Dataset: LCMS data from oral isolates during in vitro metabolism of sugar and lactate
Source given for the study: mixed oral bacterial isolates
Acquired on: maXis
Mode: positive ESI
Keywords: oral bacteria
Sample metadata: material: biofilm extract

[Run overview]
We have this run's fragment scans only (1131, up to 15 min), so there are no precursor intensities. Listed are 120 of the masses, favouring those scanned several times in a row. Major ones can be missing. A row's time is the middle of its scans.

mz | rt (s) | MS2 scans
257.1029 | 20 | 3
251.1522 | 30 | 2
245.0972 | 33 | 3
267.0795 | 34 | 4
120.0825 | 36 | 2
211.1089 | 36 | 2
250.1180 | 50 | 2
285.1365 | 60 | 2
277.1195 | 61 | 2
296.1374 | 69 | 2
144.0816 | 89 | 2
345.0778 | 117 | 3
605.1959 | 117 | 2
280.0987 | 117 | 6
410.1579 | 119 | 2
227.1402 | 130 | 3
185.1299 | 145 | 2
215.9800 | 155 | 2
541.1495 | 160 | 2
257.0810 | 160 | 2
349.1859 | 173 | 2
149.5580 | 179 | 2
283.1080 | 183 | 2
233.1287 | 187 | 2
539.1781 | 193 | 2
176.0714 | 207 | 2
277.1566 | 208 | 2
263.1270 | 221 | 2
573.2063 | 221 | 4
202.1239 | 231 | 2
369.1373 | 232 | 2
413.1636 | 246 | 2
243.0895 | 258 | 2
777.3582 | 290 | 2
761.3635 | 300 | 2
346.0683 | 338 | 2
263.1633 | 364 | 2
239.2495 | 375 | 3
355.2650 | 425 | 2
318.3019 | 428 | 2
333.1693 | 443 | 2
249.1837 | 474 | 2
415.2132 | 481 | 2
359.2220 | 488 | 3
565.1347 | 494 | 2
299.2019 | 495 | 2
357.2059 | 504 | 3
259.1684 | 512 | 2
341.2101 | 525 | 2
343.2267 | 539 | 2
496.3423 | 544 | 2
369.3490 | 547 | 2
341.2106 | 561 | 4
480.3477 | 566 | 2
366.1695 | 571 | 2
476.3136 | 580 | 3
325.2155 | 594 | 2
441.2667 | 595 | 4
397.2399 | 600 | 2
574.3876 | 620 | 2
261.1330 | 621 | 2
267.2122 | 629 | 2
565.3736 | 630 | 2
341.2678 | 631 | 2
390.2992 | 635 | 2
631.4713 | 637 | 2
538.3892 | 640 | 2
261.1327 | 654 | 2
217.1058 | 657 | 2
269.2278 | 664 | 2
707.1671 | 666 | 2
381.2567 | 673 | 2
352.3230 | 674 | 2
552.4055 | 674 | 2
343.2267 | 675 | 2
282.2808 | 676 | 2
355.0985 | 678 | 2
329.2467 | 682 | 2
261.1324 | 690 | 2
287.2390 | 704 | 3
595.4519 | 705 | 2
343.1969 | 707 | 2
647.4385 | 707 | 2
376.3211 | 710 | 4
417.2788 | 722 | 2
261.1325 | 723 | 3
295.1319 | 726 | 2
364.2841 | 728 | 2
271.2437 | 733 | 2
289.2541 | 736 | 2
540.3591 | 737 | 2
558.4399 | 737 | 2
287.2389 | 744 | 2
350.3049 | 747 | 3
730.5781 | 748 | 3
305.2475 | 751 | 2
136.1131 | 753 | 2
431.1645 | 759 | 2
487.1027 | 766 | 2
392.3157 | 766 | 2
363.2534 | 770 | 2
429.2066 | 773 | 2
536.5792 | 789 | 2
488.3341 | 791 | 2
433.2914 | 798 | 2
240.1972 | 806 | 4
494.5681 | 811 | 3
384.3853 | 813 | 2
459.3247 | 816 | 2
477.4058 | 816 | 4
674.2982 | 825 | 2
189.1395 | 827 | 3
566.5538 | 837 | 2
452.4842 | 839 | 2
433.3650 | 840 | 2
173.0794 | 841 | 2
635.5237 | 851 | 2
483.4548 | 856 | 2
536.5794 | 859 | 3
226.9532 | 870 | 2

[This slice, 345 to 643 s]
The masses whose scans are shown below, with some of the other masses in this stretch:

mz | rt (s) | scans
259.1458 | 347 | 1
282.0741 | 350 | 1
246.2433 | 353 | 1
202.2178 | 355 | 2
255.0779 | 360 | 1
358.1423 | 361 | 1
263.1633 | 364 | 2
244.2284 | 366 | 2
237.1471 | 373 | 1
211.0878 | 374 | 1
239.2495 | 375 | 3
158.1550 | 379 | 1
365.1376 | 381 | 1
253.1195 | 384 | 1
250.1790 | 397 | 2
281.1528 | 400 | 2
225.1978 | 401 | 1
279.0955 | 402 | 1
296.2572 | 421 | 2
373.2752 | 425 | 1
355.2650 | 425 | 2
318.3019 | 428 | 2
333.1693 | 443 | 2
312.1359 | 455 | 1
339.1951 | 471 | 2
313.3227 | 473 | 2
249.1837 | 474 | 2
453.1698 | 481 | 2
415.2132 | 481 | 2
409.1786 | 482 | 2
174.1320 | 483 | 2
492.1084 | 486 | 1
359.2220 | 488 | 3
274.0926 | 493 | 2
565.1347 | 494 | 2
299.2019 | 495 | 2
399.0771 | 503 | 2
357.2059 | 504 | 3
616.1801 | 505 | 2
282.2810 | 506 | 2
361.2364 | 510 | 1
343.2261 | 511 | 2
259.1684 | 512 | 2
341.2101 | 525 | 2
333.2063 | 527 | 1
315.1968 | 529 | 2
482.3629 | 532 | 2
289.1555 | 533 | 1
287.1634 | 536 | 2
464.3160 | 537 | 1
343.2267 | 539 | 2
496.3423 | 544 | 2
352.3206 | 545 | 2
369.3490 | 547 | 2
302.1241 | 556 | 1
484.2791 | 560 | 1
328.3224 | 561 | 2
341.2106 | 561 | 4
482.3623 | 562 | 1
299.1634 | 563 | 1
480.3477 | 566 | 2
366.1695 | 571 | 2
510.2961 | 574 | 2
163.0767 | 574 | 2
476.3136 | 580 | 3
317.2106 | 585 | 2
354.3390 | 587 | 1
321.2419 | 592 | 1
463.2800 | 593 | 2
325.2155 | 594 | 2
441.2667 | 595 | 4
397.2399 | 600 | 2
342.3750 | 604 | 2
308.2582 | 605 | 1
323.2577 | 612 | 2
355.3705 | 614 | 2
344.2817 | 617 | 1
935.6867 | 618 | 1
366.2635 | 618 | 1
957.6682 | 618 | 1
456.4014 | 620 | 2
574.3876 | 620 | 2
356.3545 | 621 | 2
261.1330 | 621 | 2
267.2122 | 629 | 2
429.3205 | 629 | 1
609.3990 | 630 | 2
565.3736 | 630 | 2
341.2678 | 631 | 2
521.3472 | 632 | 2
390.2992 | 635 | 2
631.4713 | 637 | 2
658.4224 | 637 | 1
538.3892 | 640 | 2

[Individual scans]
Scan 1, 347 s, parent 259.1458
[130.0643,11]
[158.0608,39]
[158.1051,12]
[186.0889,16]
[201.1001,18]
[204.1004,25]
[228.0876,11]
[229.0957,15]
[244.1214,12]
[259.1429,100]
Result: Candidate ion formulas, none certain: C15H19N2O2+ 0.65. Top candidate: [M+H]+ of C15H18N2O2. If C15H19N2O2+: peaks explained: 229.0957 C13H13N2O2+, 204.1004 C12H14NO2+, 201.1001 C12H13N2O+, 186.0889 C12H12NO+, 158.0608 C10H8NO+, 130.0643 C9H8N+. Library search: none.

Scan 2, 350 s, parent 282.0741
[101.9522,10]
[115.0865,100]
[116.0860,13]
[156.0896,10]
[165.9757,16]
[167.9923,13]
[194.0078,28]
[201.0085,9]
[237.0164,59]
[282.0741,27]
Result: Mass differences fit C2H7N to 237.0164. By mass alone: 115.0865 C5H11N2O+. Candidate ion formulas, none certain: C11H12N3O6+ 0.31. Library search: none.

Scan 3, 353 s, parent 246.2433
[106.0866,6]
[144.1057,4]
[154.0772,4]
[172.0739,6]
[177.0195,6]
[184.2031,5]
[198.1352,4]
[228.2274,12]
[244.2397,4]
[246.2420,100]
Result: Tentative composition C14H32NO2+.

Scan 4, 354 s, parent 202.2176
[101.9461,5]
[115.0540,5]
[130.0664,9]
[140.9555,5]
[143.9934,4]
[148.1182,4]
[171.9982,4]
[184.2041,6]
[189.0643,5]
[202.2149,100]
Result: Tentative composition C12H28NO+. This scan alone may not settle the call.

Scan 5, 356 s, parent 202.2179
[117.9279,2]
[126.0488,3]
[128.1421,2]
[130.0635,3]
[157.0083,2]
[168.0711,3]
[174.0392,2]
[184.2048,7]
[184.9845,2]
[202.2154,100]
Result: Tentative composition C12H28NO+.

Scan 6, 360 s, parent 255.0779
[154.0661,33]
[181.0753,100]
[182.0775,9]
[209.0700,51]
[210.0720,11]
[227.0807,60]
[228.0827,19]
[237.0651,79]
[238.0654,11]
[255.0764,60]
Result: Ion C14H11N2O3+, likely [M+H]+ of C14H10N2O3; structure open. Confidence 0.94.
Peaks: 255.0764: C14H11N2O3+ precursor; 237.0651: C14H9N2O2+ (loss of H2O); 227.0807: C13H11N2O2+ (loss of CO); 209.0700: C13H9N2O+ (loss of CH2O2); 181.0753: C12H9N2+ (loss of C2H2O3); 154.0661: C11H8N+
Ranked candidates for C14H10N2O3 [M+H]+: 9H-Pyrido(3,4-b)indole-3-carboxylic acid, 1-acetyl-, CC(=O)c1nc(C(=O)O)cc2c1[nH]c1ccccc12 (9%); O=C(O)c1cc2c([nH]c3ccccc32)c(C=CO)n1 (in silico) (8%); not listed (83%)

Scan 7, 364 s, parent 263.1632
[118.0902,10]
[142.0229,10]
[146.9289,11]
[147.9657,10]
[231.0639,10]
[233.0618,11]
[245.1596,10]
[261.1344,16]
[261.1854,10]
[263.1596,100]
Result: No formula scored well. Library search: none.

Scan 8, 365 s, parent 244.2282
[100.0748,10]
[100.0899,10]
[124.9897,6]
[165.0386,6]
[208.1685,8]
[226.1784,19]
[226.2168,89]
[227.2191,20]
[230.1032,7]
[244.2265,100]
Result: Ion C14H30NO2+, likely [M+H]+ of C14H29NO2; structure open. Confidence 0.75.
Peaks: 244.2265: C14H30NO2+ precursor; 226.2168: C14H28NO+ (loss of H2O); 100.0748: C5H10NO+

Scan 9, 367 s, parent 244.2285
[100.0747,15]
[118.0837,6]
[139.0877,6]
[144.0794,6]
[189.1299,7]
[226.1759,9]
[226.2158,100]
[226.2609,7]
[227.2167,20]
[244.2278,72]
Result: Ion C14H30NO2+, likely [M+H]+ of C14H29NO2; structure open. Confidence 0.85.
Peaks: 244.2278: C14H30NO2+ precursor; 226.2158: C14H28NO+ (loss of H2O); 100.0747: C5H10NO+
Ranked candidates for C14H29NO2 [M+H]+: CCCCCCC(O)CCCN1CCOCC1 (in silico) (10%); not listed (90%)

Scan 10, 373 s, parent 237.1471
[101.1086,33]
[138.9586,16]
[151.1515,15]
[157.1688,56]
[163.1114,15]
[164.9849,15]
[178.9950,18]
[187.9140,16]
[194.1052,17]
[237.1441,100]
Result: By mass alone: 157.1688 C9H21N2+, 101.1086 C5H13N2+. No formula scored well. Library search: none.

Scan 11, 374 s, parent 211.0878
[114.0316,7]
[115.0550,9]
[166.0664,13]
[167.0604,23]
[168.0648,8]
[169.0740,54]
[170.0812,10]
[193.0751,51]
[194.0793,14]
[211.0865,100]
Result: Ion C13H11N2O+, likely [M+H]+ of C13H10N2O; structure open. Confidence 0.81.
Peaks: 211.0865: C13H11N2O+ precursor; 193.0751: C13H9N2+ (loss of H2O); 169.0740: C11H9N2+ (loss of C2H2O); 167.0604: C11H7N2+ (loss of C2H4O); 166.0664: C12H8N+ (loss of CH3NO); 115.0550: C9H7+ (loss of C4H4N2O)
Ranked candidates for C13H10N2O [M+H]+: 1-acetyl beta carboline, CC(=O)c1nccc2c1[nH]c1ccccc12 (31%); not listed (69%)

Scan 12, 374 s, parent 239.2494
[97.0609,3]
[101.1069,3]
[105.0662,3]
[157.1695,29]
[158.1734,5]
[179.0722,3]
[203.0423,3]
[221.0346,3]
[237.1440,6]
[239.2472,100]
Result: Ion C15H31N2+, likely [M+H]+ of C15H30N2; structure open. This scan alone may not settle the call. Confidence 0.81.
Peaks: 239.2472: C15H31N2+ precursor; 157.1695: C9H21N2+ (loss of C6H10); 101.1069: C5H13N2+
Ranked candidates for C15H30N2 [M+H]+: CCCCN(C=NC1CCCCC1)CCCC (in silico) (16%); not listed (84%)

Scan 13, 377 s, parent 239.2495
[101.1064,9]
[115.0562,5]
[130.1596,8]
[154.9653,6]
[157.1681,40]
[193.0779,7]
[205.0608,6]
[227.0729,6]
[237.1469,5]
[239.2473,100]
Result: Tentative composition C15H31N2+.

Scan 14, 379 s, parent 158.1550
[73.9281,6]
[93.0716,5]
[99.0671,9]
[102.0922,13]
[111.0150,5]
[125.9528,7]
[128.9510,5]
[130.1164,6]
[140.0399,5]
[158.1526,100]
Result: Tentative composition C9H20NO+.

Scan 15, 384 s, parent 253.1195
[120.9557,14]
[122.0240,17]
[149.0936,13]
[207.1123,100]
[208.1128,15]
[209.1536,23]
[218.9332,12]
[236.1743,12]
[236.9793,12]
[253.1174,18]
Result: Ion C12H17N2O4+, likely [M+H]+ of C12H16N2O4; structure open.

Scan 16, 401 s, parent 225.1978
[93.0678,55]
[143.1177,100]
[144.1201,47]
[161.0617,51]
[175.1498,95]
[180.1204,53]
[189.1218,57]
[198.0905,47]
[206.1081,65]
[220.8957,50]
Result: Tentative composition C13H25N2O+. This scan alone may not settle the call.

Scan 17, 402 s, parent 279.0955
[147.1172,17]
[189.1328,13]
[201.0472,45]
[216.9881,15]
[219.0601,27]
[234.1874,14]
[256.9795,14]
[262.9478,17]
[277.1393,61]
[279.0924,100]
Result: Tentative composition C18H16OP+. Some main peaks are unassigned, so the spectrum may be mixed.

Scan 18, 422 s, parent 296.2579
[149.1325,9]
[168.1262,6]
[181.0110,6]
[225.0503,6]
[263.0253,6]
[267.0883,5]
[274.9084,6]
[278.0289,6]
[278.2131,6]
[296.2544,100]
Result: Tentative composition C18H34NO2+. The call may need more than this one scan.

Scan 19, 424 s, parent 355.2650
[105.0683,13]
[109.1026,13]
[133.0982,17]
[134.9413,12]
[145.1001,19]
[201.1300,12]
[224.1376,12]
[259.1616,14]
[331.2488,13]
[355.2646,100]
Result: Tentative composition C24H35O2+.

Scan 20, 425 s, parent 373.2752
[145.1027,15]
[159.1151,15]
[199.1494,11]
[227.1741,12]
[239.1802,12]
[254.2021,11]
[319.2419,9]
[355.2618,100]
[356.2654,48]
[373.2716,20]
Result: Ion formula C24H37O3+; adduct and structure open. Confidence 0.99.
Peaks: 373.2716: C24H37O3+ precursor; 355.2618: C24H35O2+ (loss of H2O); 319.2419: C24H31+ (loss of 3 H2O); 239.1802: C18H23+; 199.1494: C15H19+; 159.1151: C12H15+; 145.1027: C11H13+

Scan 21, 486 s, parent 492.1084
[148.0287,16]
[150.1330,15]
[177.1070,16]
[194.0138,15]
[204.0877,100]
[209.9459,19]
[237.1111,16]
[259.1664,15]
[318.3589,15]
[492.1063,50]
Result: Candidate ion formulas, none certain: C21H22N3O9S+ 0.10. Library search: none.

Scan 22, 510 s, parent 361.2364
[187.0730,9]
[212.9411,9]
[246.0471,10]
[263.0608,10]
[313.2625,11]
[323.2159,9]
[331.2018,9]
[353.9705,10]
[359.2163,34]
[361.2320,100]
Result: No formula scored well. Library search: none.

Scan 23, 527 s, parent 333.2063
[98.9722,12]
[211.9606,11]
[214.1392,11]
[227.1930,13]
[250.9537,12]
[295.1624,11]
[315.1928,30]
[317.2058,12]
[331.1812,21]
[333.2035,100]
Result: Tentative composition C20H29O4+. Another ion of the same compound would help confirm this.

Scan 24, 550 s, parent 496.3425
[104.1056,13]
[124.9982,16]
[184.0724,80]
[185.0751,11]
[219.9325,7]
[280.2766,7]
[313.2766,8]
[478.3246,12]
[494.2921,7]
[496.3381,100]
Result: [M+H]+ of LPC 16:0, C24H50NO7P (rule-based lipid annotation).
Peaks: 496.3381: C24H51NO7P+ precursor; 478.3246: C24H49NO6P+ (loss of H2O); 184.0724: C5H15NO4P+; 124.9982: C2H6O4P+; 104.1056: C5H14NO+

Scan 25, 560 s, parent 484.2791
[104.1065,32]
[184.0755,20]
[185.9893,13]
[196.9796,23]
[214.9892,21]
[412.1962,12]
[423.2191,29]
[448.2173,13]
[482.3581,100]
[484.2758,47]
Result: By mass alone: 104.1065 C5H14NO+. Often a marker: 104.1065 (choline); isomers are possible. No formula scored well. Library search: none.

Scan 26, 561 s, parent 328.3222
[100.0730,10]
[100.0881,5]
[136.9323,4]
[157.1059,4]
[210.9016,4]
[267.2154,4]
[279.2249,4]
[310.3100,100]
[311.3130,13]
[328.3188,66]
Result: Ion formula C20H42NO2+; adduct and structure open. Confidence 0.95.
Peaks: 328.3188: C20H42NO2+ precursor; 310.3100: C20H40NO+ (loss of H2O)

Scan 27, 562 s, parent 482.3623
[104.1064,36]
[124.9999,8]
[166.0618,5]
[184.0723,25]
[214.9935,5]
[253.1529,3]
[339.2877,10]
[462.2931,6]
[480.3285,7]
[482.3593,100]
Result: By mass alone: 104.1064 C5H14NO+. Often a marker: 104.1064 (choline); isomers are possible. Candidate ion formulas, none certain: C24H53NO6P+ 0.24. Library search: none.

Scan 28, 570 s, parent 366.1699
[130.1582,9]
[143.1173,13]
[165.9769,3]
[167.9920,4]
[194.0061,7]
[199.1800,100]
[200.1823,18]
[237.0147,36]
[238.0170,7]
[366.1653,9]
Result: Ion C18H28N3OS2+, likely [M+H]+ of C18H27N3OS2; structure open. Confidence 0.94.
Peaks: 366.1653: C18H28N3OS2+ precursor; 237.0147: C10H9N2OS2+; 199.1800: C11H23N2O+; 143.1173: C7H15N2O+; 130.1582: C8H20N+

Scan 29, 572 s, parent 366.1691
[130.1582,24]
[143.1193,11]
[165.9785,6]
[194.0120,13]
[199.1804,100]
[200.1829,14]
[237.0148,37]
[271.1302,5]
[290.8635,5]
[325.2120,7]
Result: Ion C18H28N3OS2+, likely [M+H]+ of C18H27N3OS2; structure open. Confidence 0.93.
Peaks: 271.1302: C13H23N2S2+ (loss of C5H5NO); 237.0148: C10H9N2OS2+; 199.1804: C11H23N2O+; 165.9785: C7H4NS2+; 143.1193: C7H15N2O+; 130.1582: C8H20N+

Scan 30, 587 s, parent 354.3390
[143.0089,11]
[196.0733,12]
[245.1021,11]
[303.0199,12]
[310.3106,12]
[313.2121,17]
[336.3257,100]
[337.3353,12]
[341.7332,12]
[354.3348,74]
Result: Tentative composition C22H44NO2+. Confidence 0.87.
Peaks: 354.3348: C22H44NO2+ precursor; 336.3257: C22H42NO+ (loss of H2O); 310.3106: C20H40NO+ (loss of C2H4O)

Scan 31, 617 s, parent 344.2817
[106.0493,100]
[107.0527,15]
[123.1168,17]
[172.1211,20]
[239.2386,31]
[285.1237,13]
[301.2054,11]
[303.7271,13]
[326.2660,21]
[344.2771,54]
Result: Ion formula C19H38NO4+; adduct and structure open. Confidence 0.99.
Peaks: 344.2771: C19H38NO4+ precursor; 326.2660: C19H36NO3+ (loss of H2O); 239.2386: C16H31O+; 123.1168: C9H15+; 106.0493: C3H8NO3+

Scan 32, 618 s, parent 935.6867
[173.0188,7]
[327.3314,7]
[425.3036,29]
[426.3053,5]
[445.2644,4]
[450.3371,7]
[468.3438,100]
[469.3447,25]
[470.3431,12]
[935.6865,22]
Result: Ion formula C46H101N2O12P2+; adduct and structure open. Confidence 0.98.

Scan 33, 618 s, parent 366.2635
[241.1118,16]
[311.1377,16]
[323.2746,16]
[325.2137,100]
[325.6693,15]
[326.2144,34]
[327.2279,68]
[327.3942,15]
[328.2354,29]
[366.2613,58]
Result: Ion formula C19H37NNaO4+; adduct and structure open. Another ion of the same compound would help confirm this. Some main peaks are unassigned, so the spectrum may be mixed.

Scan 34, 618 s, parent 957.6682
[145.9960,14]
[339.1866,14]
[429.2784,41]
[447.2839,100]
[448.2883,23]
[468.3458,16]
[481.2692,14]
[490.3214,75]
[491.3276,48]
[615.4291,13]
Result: Probably LPE O-18:0, C23H50NO6P, as [2M+Na]+. Another ion of the same compound would help confirm this. Confidence 0.76.

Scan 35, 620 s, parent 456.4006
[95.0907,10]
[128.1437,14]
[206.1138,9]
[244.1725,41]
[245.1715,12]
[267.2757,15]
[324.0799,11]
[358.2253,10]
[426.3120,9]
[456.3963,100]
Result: By mass alone: 128.1437 C8H18N+. No formula scored well. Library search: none.

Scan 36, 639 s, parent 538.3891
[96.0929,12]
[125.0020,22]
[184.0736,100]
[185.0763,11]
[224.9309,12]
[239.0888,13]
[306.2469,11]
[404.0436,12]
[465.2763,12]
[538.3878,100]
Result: [M+H]+ of LPC 19:0, C27H56NO7P (rule-based lipid annotation).

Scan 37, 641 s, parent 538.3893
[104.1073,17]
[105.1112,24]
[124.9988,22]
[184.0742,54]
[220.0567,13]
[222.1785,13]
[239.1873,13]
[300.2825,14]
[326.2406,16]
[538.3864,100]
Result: Lipid: LPC 19:0 (C27H56NO7P, [M+H]+).
Peaks: 538.3864: C27H57NO7P+ precursor; 220.0567: C4H15NO7P+; 124.9988: C2H6O4P+; 104.1073: C5H14NO+

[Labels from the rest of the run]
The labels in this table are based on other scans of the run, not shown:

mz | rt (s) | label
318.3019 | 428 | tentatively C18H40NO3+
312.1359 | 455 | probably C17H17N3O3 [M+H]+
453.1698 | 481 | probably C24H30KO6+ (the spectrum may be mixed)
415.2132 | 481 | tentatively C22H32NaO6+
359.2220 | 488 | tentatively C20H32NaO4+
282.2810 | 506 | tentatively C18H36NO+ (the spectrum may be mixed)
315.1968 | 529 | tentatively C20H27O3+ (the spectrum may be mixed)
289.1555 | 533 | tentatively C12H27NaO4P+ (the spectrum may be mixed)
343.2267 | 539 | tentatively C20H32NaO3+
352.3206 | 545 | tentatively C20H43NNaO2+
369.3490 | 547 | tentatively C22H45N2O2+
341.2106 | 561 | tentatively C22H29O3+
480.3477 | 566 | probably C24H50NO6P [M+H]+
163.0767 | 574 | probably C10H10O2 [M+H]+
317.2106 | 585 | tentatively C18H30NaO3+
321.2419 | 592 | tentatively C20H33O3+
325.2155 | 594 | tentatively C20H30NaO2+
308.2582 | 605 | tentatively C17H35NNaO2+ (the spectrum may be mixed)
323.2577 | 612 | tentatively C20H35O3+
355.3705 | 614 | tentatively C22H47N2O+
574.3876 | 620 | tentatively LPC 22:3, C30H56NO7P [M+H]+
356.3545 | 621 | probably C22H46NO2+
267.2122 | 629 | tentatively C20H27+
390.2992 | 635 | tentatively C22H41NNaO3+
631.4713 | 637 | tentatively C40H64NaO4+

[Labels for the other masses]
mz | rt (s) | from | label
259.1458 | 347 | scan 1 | unknown
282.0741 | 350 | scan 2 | unknown
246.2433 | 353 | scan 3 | tentatively C14H32NO2+
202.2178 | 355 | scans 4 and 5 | tentatively C12H28NO+
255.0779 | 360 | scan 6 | probably C14H10N2O3 [M+H]+
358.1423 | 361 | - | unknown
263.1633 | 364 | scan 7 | unknown
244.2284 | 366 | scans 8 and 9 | probably C14H29NO2 [M+H]+
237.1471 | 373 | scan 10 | unknown
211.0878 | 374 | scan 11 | probably C13H10N2O [M+H]+
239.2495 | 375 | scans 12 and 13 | probably C15H30N2 [M+H]+
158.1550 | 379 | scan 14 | tentatively C9H20NO+
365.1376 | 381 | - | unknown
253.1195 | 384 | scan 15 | probably C12H16N2O4 [M+H]+
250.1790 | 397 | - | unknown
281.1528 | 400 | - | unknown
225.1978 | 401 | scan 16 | tentatively C13H25N2O+
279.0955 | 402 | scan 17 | tentatively C18H16OP+ (the spectrum may be mixed)
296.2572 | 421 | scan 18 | tentatively C18H34NO2+
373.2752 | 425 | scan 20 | C24H37O3+
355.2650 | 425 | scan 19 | tentatively C24H35O2+
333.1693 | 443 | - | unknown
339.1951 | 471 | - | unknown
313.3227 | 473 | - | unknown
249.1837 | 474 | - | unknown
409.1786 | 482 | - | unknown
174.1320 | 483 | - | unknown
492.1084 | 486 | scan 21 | unknown
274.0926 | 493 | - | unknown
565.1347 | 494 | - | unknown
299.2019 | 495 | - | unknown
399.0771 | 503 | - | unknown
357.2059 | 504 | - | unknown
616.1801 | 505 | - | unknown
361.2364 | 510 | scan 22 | unknown
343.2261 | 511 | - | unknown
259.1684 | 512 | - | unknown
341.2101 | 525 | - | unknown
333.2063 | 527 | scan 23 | tentatively C20H29O4+
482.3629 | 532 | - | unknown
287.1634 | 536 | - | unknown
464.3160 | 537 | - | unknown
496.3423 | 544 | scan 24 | LPC 16:0, C24H50NO7P [M+H]+
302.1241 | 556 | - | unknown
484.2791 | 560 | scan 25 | unknown
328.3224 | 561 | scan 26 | C20H42NO2+
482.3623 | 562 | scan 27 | unknown
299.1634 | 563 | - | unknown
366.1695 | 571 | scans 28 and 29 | probably C18H27N3OS2 [M+H]+
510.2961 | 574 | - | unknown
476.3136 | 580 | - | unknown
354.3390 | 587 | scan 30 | tentatively C22H44NO2+
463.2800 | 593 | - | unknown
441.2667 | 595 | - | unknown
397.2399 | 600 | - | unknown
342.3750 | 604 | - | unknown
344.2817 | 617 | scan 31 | C19H38NO4+
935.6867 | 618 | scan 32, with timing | probably [2M+H]+ of the molecule that gives 957.6682 (likely LPE O-18:0)
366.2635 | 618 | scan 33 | probably C19H37NNaO4+ (the spectrum may be mixed)
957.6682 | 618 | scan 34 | likely LPE O-18:0, C23H50NO6P [2M+Na]+
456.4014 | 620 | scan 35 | unknown
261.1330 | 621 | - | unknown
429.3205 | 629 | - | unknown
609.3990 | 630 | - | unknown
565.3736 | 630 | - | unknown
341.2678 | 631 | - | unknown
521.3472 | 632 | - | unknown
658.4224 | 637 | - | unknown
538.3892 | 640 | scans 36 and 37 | LPC 19:0, C27H56NO7P [M+H]+

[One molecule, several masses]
- At 618 s, 2 masses probably come from one molecule, likely LPE O-18:0 (C23H50NO6P): 957.6682 [2M+Na]+ and 935.6867 [2M+H]+.